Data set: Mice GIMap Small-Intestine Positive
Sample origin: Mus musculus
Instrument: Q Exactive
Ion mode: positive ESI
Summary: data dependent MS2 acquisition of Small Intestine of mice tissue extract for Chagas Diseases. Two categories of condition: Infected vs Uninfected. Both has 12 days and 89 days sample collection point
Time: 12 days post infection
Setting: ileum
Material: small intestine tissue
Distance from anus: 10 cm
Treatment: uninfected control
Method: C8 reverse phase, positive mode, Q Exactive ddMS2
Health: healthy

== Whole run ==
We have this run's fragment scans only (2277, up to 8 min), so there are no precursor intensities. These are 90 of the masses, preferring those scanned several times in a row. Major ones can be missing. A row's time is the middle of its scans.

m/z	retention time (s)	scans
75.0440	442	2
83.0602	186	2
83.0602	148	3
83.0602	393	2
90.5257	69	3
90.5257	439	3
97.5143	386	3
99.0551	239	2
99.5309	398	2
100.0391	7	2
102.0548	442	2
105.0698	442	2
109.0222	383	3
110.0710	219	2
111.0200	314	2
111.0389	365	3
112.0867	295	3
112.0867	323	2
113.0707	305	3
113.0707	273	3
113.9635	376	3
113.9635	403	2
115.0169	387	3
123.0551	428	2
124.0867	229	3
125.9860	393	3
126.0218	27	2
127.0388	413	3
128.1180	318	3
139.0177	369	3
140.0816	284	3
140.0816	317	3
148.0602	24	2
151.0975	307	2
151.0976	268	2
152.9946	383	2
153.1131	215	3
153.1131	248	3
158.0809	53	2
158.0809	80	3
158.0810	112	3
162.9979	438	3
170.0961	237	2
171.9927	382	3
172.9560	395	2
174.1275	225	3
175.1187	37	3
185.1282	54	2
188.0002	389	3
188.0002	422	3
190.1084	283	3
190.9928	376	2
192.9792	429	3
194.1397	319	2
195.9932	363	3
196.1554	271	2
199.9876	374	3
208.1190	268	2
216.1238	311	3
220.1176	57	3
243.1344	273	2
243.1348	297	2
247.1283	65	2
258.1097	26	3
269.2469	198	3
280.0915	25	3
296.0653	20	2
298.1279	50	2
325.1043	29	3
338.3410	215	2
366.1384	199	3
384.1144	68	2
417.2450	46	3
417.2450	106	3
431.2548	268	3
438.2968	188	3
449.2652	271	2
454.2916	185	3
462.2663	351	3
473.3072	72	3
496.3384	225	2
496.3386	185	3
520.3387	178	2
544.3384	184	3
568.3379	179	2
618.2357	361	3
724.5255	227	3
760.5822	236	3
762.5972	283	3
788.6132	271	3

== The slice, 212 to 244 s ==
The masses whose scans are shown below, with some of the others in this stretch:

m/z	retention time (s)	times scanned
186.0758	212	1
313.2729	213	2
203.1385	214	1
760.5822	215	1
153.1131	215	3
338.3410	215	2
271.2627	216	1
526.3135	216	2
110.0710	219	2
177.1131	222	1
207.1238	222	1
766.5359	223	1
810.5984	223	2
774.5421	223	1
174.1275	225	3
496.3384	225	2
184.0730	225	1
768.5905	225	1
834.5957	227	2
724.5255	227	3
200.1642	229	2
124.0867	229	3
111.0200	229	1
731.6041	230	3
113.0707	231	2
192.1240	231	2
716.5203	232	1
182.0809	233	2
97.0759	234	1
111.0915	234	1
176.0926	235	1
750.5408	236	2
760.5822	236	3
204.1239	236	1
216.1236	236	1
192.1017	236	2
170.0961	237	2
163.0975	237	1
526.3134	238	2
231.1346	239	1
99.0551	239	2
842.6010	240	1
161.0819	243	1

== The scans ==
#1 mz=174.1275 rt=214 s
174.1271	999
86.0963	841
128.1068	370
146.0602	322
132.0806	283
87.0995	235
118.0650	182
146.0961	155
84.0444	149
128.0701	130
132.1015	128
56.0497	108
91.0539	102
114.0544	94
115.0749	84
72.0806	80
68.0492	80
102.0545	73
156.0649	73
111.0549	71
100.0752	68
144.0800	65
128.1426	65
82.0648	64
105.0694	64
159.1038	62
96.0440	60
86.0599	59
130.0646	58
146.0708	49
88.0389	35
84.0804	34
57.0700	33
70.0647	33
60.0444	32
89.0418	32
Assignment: Ion formula C12H16N+; adduct and structure open. (p = 0.93).
Assigned peaks:
56.0497 C3H6N+
68.0492 C4H6N+
72.0806 C4H10N+
82.0648 C5H8N+
84.0804 C5H10N+
86.0963 C5H12N+
91.0539 C7H7+
105.0694 C8H9+
118.0650 C8H8N+
130.0646 C9H8N+
132.0806 C9H10N+
144.0800 C10H10N+
146.0961 C10H12N+
174.1271 C12H16N+ (precursor)

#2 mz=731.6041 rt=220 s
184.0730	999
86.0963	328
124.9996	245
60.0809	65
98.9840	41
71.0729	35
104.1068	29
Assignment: Fragments are those of a sphingomyelin. Mass fits SM 36:1;O2, C41H83N2O6P, as [M+H]+.
Assigned peaks:
60.0809 C3H10N+
86.0963 C5H12N+
98.9840 H4O4P+
124.9996 C2H6O4P+
184.0730 C5H15NO4P+

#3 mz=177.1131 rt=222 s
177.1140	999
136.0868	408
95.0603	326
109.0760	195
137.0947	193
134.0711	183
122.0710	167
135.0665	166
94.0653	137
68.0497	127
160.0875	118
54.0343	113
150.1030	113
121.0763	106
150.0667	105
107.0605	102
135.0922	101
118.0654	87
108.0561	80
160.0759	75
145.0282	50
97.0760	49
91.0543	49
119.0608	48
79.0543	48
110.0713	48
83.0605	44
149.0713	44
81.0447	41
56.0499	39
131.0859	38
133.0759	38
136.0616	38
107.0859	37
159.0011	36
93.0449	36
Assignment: Ion formula C9H13N4+; adduct and structure open. (p = 1.00).
Assigned peaks:
54.0343 C3H4N+
56.0499 C3H6N+
68.0497 C4H6N+
79.0543 C6H7+
81.0447 C4H5N2+
83.0605 C4H7N2+
91.0543 C7H7+
93.0449 C5H5N2+
94.0653 C6H8N+
95.0603 C5H7N2+
97.0760 C5H9N2+
107.0605 C6H7N2+
108.0561 C5H6N3+
109.0760 C6H9N2+
110.0713 C5H8N3+
118.0654 C8H8N+
119.0608 C7H7N2+
121.0763 C7H9N2+
122.0710 C6H8N3+
133.0759 C8H9N2+
134.0711 C7H8N3+
135.0665 C6H7N4+
135.0922 C8H11N2+
136.0868 C7H10N3+
137.0947 C7H11N3+•
150.1030 C8H12N3+
160.0875 C9H10N3+
177.1140 C9H13N4+ (precursor)

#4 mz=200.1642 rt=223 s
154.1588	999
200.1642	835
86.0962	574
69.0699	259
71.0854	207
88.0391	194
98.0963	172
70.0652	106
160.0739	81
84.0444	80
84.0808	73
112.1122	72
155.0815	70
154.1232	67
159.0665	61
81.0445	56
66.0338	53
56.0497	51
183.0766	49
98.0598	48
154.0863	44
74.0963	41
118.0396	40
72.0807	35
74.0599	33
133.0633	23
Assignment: Ion formula C11H22NO2+; adduct and structure open. (p = 0.99). Class: Carboxylic acids and derivatives.
Assigned peaks:
56.0497 C3H6N+
66.0338 C4H4N+
69.0699 C5H9+
70.0652 C4H8N+
71.0854 C5H11+
74.0963 C4H12N+
84.0444 C4H6NO+
84.0808 C5H10N+
86.0962 C5H12N+
88.0391 C3H6NO2+
98.0598 C5H8NO+
98.0963 C6H12N+
112.1122 C7H14N+
154.1232 C9H16NO+
154.1588 C10H20N+
200.1642 C11H22NO2+ (precursor)

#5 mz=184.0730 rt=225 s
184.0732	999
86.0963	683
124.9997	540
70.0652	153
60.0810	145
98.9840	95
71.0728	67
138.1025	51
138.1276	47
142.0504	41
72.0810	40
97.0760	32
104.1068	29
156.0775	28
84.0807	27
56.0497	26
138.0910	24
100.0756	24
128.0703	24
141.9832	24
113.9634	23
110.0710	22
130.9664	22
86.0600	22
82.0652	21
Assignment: Ion formula C5H15NO4P+; adduct and structure open. May be an in-source fragment. (p = 1.00).
Assigned peaks:
60.0810 C3H10N+
70.0652 C4H8N+
72.0810 C4H10N+
86.0963 C5H12N+
98.9840 H4O4P+
104.1068 C5H14NO+
124.9997 C2H6O4P+
156.0775 C4H15NO3P+
184.0732 C5H15NO4P+ (precursor)

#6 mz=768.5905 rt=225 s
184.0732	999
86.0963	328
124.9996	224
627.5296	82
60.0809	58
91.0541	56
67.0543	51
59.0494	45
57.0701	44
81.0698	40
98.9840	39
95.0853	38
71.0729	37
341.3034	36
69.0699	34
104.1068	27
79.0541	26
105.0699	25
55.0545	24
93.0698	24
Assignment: Level 3: PC O-36:4 | C44H82NO7P | [M+H]+.
Assigned peaks:
57.0701 C4H9+
59.0494 C3H7O+
60.0809 C3H10N+
67.0543 C5H7+
86.0963 C5H12N+
91.0541 C7H7+
124.9996 C2H6O4P+
184.0732 C5H15NO4P+

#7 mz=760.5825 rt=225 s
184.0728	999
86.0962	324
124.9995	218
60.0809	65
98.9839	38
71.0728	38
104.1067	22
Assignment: Level 3: PC 34:1 | C42H82NO8P | [M+H]+.
Assigned peaks:
60.0809 C3H10N+
86.0962 C5H12N+
124.9995 C2H6O4P+
184.0728 C5H15NO4P+

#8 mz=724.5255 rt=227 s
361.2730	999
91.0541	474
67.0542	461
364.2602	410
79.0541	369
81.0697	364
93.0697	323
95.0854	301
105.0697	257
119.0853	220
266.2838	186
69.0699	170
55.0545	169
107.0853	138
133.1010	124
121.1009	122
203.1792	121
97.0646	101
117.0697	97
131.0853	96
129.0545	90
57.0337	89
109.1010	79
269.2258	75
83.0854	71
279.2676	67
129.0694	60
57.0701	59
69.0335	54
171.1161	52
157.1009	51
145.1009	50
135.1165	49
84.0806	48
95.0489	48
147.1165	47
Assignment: Ion formula C41H75NO7P+; adduct and structure open. (p = 1.00). Class: Glycerophospholipids.
Assigned peaks:
55.0545 C4H7+
57.0337 C3H5O+
57.0701 C4H9+
67.0542 C5H7+
69.0335 C4H5O+
69.0699 C5H9+
79.0541 C6H7+
81.0697 C6H9+
83.0854 C6H11+
84.0806 C5H10N+
91.0541 C7H7+
93.0697 C7H9+
95.0489 C6H7O+
95.0854 C7H11+
97.0646 C6H9O+
105.0697 C8H9+
107.0853 C8H11+
109.1010 C8H13+
117.0697 C9H9+
119.0853 C9H11+
121.1009 C9H13+
129.0545 C6H9O3+
129.0694 C10H9+
131.0853 C10H11+
133.1010 C10H13+
135.1165 C10H15+
145.1009 C11H13+
147.1165 C11H15+
157.1009 C12H13+
171.1161 C13H15+
203.1792 C15H23+
266.2838 C18H36N+
269.2258 C20H29+
279.2676 C19H35O+
361.2730 C23H37O3+
364.2602 C18H39NO4P+

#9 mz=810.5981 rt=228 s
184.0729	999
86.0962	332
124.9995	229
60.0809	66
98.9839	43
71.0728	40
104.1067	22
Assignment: phosphatidylcholine; PC 38:4; C46H84NO8P; [M+H]+.
Assigned peaks:
60.0809 C3H10N+
86.0962 C5H12N+
98.9839 H4O4P+
124.9995 C2H6O4P+
184.0729 C5H15NO4P+

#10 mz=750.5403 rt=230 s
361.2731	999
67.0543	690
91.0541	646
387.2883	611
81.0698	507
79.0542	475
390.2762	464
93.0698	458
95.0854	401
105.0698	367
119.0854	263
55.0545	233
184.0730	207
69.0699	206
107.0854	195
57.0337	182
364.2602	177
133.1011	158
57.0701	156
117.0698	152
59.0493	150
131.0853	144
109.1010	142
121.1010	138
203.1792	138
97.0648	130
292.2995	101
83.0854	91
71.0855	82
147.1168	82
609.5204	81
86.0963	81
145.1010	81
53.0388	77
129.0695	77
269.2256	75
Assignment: Ion formula C43H77NO7P+; adduct and structure open. (p = 0.96). Class: Glycerophospholipids.
Assigned peaks:
53.0388 C4H5+
55.0545 C4H7+
57.0337 C3H5O+
57.0701 C4H9+
59.0493 C3H7O+
67.0543 C5H7+
69.0699 C5H9+
71.0855 C5H11+
79.0542 C6H7+
81.0698 C6H9+
83.0854 C6H11+
86.0963 C5H12N+
91.0541 C7H7+
93.0698 C7H9+
95.0854 C7H11+
97.0648 C6H9O+
105.0698 C8H9+
107.0854 C8H11+
109.1010 C8H13+
117.0698 C9H9+
119.0854 C9H11+
121.1010 C9H13+
129.0695 C10H9+
131.0853 C10H11+
133.1011 C10H13+
145.1010 C11H13+
147.1168 C11H15+
184.0730 C5H15NO4P+
203.1792 C15H23+
269.2256 C20H29+
292.2995 C20H38N+
361.2731 C23H37O3+
364.2602 C18H39NO4P+
387.2883 C25H39O3+
390.2762 C20H41NO4P+

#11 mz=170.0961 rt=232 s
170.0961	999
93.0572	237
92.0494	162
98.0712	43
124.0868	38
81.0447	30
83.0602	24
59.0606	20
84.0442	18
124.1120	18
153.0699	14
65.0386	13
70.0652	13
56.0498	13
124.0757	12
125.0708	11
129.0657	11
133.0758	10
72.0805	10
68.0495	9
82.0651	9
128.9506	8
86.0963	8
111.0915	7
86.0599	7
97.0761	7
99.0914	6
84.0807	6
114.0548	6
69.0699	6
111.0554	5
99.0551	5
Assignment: Ion formula C12H12N+; adduct and structure open. (p = 1.00).
Assigned peaks:
56.0498 C3H6N+
65.0386 C5H5+
70.0652 C4H8N+
92.0494 C6H6N+
93.0572 C6H7N+•
153.0699 C12H9+
170.0961 C12H12N+ (precursor)

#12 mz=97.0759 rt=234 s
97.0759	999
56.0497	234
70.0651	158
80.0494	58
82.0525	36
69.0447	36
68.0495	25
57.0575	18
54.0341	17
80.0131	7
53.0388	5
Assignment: Ion formula C5H9N2+; adduct and structure open. (p = 1.00).
Assigned peaks:
54.0341 C3H4N+
56.0497 C3H6N+
68.0495 C4H6N+
69.0447 C3H5N2+
70.0651 C4H8N+
80.0494 C5H6N+
97.0759 C5H9N2+ (precursor)

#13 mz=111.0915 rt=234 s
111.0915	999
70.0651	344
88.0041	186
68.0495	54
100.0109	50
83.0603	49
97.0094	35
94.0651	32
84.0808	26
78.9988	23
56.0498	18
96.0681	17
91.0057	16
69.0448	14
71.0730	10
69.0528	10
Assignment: Ion formula C6H11N2+; adduct and structure open. (p = 1.00).
Assigned peaks:
56.0498 C3H6N+
68.0495 C4H6N+
69.0448 C3H5N2+
70.0651 C4H8N+
83.0603 C4H7N2+
84.0808 C5H10N+
94.0651 C6H8N+
111.0915 C6H11N2+ (precursor)

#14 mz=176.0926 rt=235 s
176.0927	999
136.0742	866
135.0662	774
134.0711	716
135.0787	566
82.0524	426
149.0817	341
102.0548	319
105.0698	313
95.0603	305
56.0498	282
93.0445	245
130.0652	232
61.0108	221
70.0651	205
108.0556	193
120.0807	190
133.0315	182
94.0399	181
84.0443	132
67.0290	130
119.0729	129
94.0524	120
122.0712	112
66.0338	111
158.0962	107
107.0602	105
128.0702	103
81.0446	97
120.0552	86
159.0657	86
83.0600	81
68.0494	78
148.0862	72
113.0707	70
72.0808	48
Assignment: Ion formula C8H10N5+; adduct and structure open. (p = 0.90).
Assigned peaks:
56.0498 C3H6N+
66.0338 C4H4N+
67.0290 C3H3N2+
68.0494 C4H6N+
70.0651 C4H8N+
81.0446 C4H5N2+
83.0600 C4H7N2+
93.0445 C5H5N2+
94.0399 C4H4N3+
94.0524 C5H6N2+•
95.0603 C5H7N2+
107.0602 C6H7N2+
108.0556 C5H6N3+
120.0552 C6H6N3+
122.0712 C6H8N3+
134.0711 C7H8N3+
135.0662 C6H7N4+
135.0787 C7H9N3+•
136.0742 C6H8N4+•
149.0817 C7H9N4+
159.0657 C8H7N4+
176.0927 C8H10N5+ (precursor)

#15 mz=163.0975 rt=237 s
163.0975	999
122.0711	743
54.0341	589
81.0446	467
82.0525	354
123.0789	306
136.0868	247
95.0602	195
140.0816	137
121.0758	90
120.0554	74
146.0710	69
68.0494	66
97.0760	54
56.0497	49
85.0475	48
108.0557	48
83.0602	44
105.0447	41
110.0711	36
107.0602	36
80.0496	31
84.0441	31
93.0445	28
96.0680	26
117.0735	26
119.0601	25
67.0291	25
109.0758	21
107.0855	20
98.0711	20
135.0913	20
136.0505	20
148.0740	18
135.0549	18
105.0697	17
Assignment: Ion formula C8H11N4+; adduct and structure open. (p = 1.00).
Assigned peaks:
54.0341 C3H4N+
56.0497 C3H6N+
68.0494 C4H6N+
80.0496 C5H6N+
81.0446 C4H5N2+
83.0602 C4H7N2+
95.0602 C5H7N2+
97.0760 C5H9N2+
105.0447 C6H5N2+
107.0602 C6H7N2+
108.0557 C5H6N3+
110.0711 C5H8N3+
120.0554 C6H6N3+
121.0758 C7H9N2+
122.0711 C6H8N3+
123.0789 C6H9N3+•
136.0868 C7H10N3+
146.0710 C8H8N3+
163.0975 C8H11N4+ (precursor)

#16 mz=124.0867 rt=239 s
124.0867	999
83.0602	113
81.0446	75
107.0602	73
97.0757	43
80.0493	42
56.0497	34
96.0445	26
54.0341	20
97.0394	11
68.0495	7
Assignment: Ion formula C6H10N3+; adduct and structure open. (p = 1.00).
Assigned peaks:
54.0341 C3H4N+
56.0497 C3H6N+
68.0495 C4H6N+
80.0493 C5H6N+
81.0446 C4H5N2+
83.0602 C4H7N2+
97.0757 C5H9N2+
107.0602 C6H7N2+
124.0867 C6H10N3+ (precursor)

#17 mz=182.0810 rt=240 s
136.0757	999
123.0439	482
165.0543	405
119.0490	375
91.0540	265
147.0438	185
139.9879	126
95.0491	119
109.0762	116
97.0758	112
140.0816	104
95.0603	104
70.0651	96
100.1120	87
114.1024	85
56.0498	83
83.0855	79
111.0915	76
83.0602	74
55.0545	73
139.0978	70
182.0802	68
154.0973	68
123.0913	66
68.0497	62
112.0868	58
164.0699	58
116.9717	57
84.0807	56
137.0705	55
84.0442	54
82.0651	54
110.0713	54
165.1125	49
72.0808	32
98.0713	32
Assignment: Level 3: C9H11NO3 | [M+H]+ | Tyrosine or isomer | NC(Cc1ccc(O)cc1)C(=O)O.
Assigned peaks:
91.0540 C7H7+
95.0491 C6H7O+
119.0490 C8H7O+
123.0439 C7H7O2+
136.0757 C8H10NO+
147.0438 C9H7O2+
165.0543 C9H9O3+
182.0802 C9H12NO3+ (precursor)

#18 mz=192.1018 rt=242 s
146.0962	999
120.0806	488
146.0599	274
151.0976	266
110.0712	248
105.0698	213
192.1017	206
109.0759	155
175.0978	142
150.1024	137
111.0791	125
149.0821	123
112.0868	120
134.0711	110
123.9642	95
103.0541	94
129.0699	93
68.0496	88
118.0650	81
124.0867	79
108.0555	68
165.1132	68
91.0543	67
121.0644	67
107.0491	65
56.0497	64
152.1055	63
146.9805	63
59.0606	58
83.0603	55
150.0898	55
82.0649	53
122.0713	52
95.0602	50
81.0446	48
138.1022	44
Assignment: Ion formula C11H14NO2+; adduct and structure open. (p = 1.00).
Assigned peaks:
56.0497 C3H6N+
68.0496 C4H6N+
82.0649 C5H8N+
91.0543 C7H7+
103.0541 C8H7+
105.0698 C8H9+
107.0491 C7H7O+
118.0650 C8H8N+
120.0806 C8H10N+
121.0644 C8H9O+
129.0699 C10H9+
146.0599 C9H8NO+
146.0962 C10H12N+
192.1017 C11H14NO2+ (precursor)

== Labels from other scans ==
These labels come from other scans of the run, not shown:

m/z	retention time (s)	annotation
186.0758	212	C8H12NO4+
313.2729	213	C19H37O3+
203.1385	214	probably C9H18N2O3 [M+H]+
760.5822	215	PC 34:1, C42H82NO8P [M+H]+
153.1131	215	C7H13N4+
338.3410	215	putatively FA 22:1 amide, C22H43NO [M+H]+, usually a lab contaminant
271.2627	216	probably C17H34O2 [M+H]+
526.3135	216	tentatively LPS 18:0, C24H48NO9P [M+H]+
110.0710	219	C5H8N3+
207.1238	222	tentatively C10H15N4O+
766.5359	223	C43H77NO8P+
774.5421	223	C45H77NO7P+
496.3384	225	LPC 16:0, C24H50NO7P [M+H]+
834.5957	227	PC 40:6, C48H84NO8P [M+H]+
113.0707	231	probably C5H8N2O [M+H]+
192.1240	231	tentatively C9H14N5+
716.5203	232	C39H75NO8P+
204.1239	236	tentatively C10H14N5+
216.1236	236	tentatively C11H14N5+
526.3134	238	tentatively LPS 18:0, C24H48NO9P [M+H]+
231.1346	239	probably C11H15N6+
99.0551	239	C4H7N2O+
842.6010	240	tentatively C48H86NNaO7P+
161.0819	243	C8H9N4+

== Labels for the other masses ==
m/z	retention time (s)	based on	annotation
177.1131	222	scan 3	C9H13N4+
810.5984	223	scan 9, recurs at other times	PC 38:4, C46H84NO8P [M+H]+ (perhaps background, or a peak's tail)
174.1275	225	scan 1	C12H16N+
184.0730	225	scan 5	C5H15NO4P+
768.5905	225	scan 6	PC O-36:4, C44H82NO7P [M+H]+
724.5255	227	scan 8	C41H75NO7P+
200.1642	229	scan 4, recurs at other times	C11H22NO2+ (perhaps background, or a peak's tail)
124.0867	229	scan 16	C6H10N3+
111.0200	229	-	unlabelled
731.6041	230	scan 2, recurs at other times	SM 36:1;O2, C41H83N2O6P [M+H]+ (perhaps background, or a peak's tail)
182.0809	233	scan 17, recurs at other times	tentatively Tyrosine or an isomer, C9H11NO3 [M+H]+ (perhaps background, or a peak's tail)
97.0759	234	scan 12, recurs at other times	C5H9N2+ (perhaps background, or a peak's tail)
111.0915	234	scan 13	C6H11N2+
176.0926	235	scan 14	C8H10N5+
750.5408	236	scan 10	C43H77NO7P+
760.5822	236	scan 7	PC 34:1, C42H82NO8P [M+H]+
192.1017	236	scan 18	C11H14NO2+
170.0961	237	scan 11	C12H12N+
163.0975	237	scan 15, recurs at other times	C8H11N4+ (perhaps background, or a peak's tail)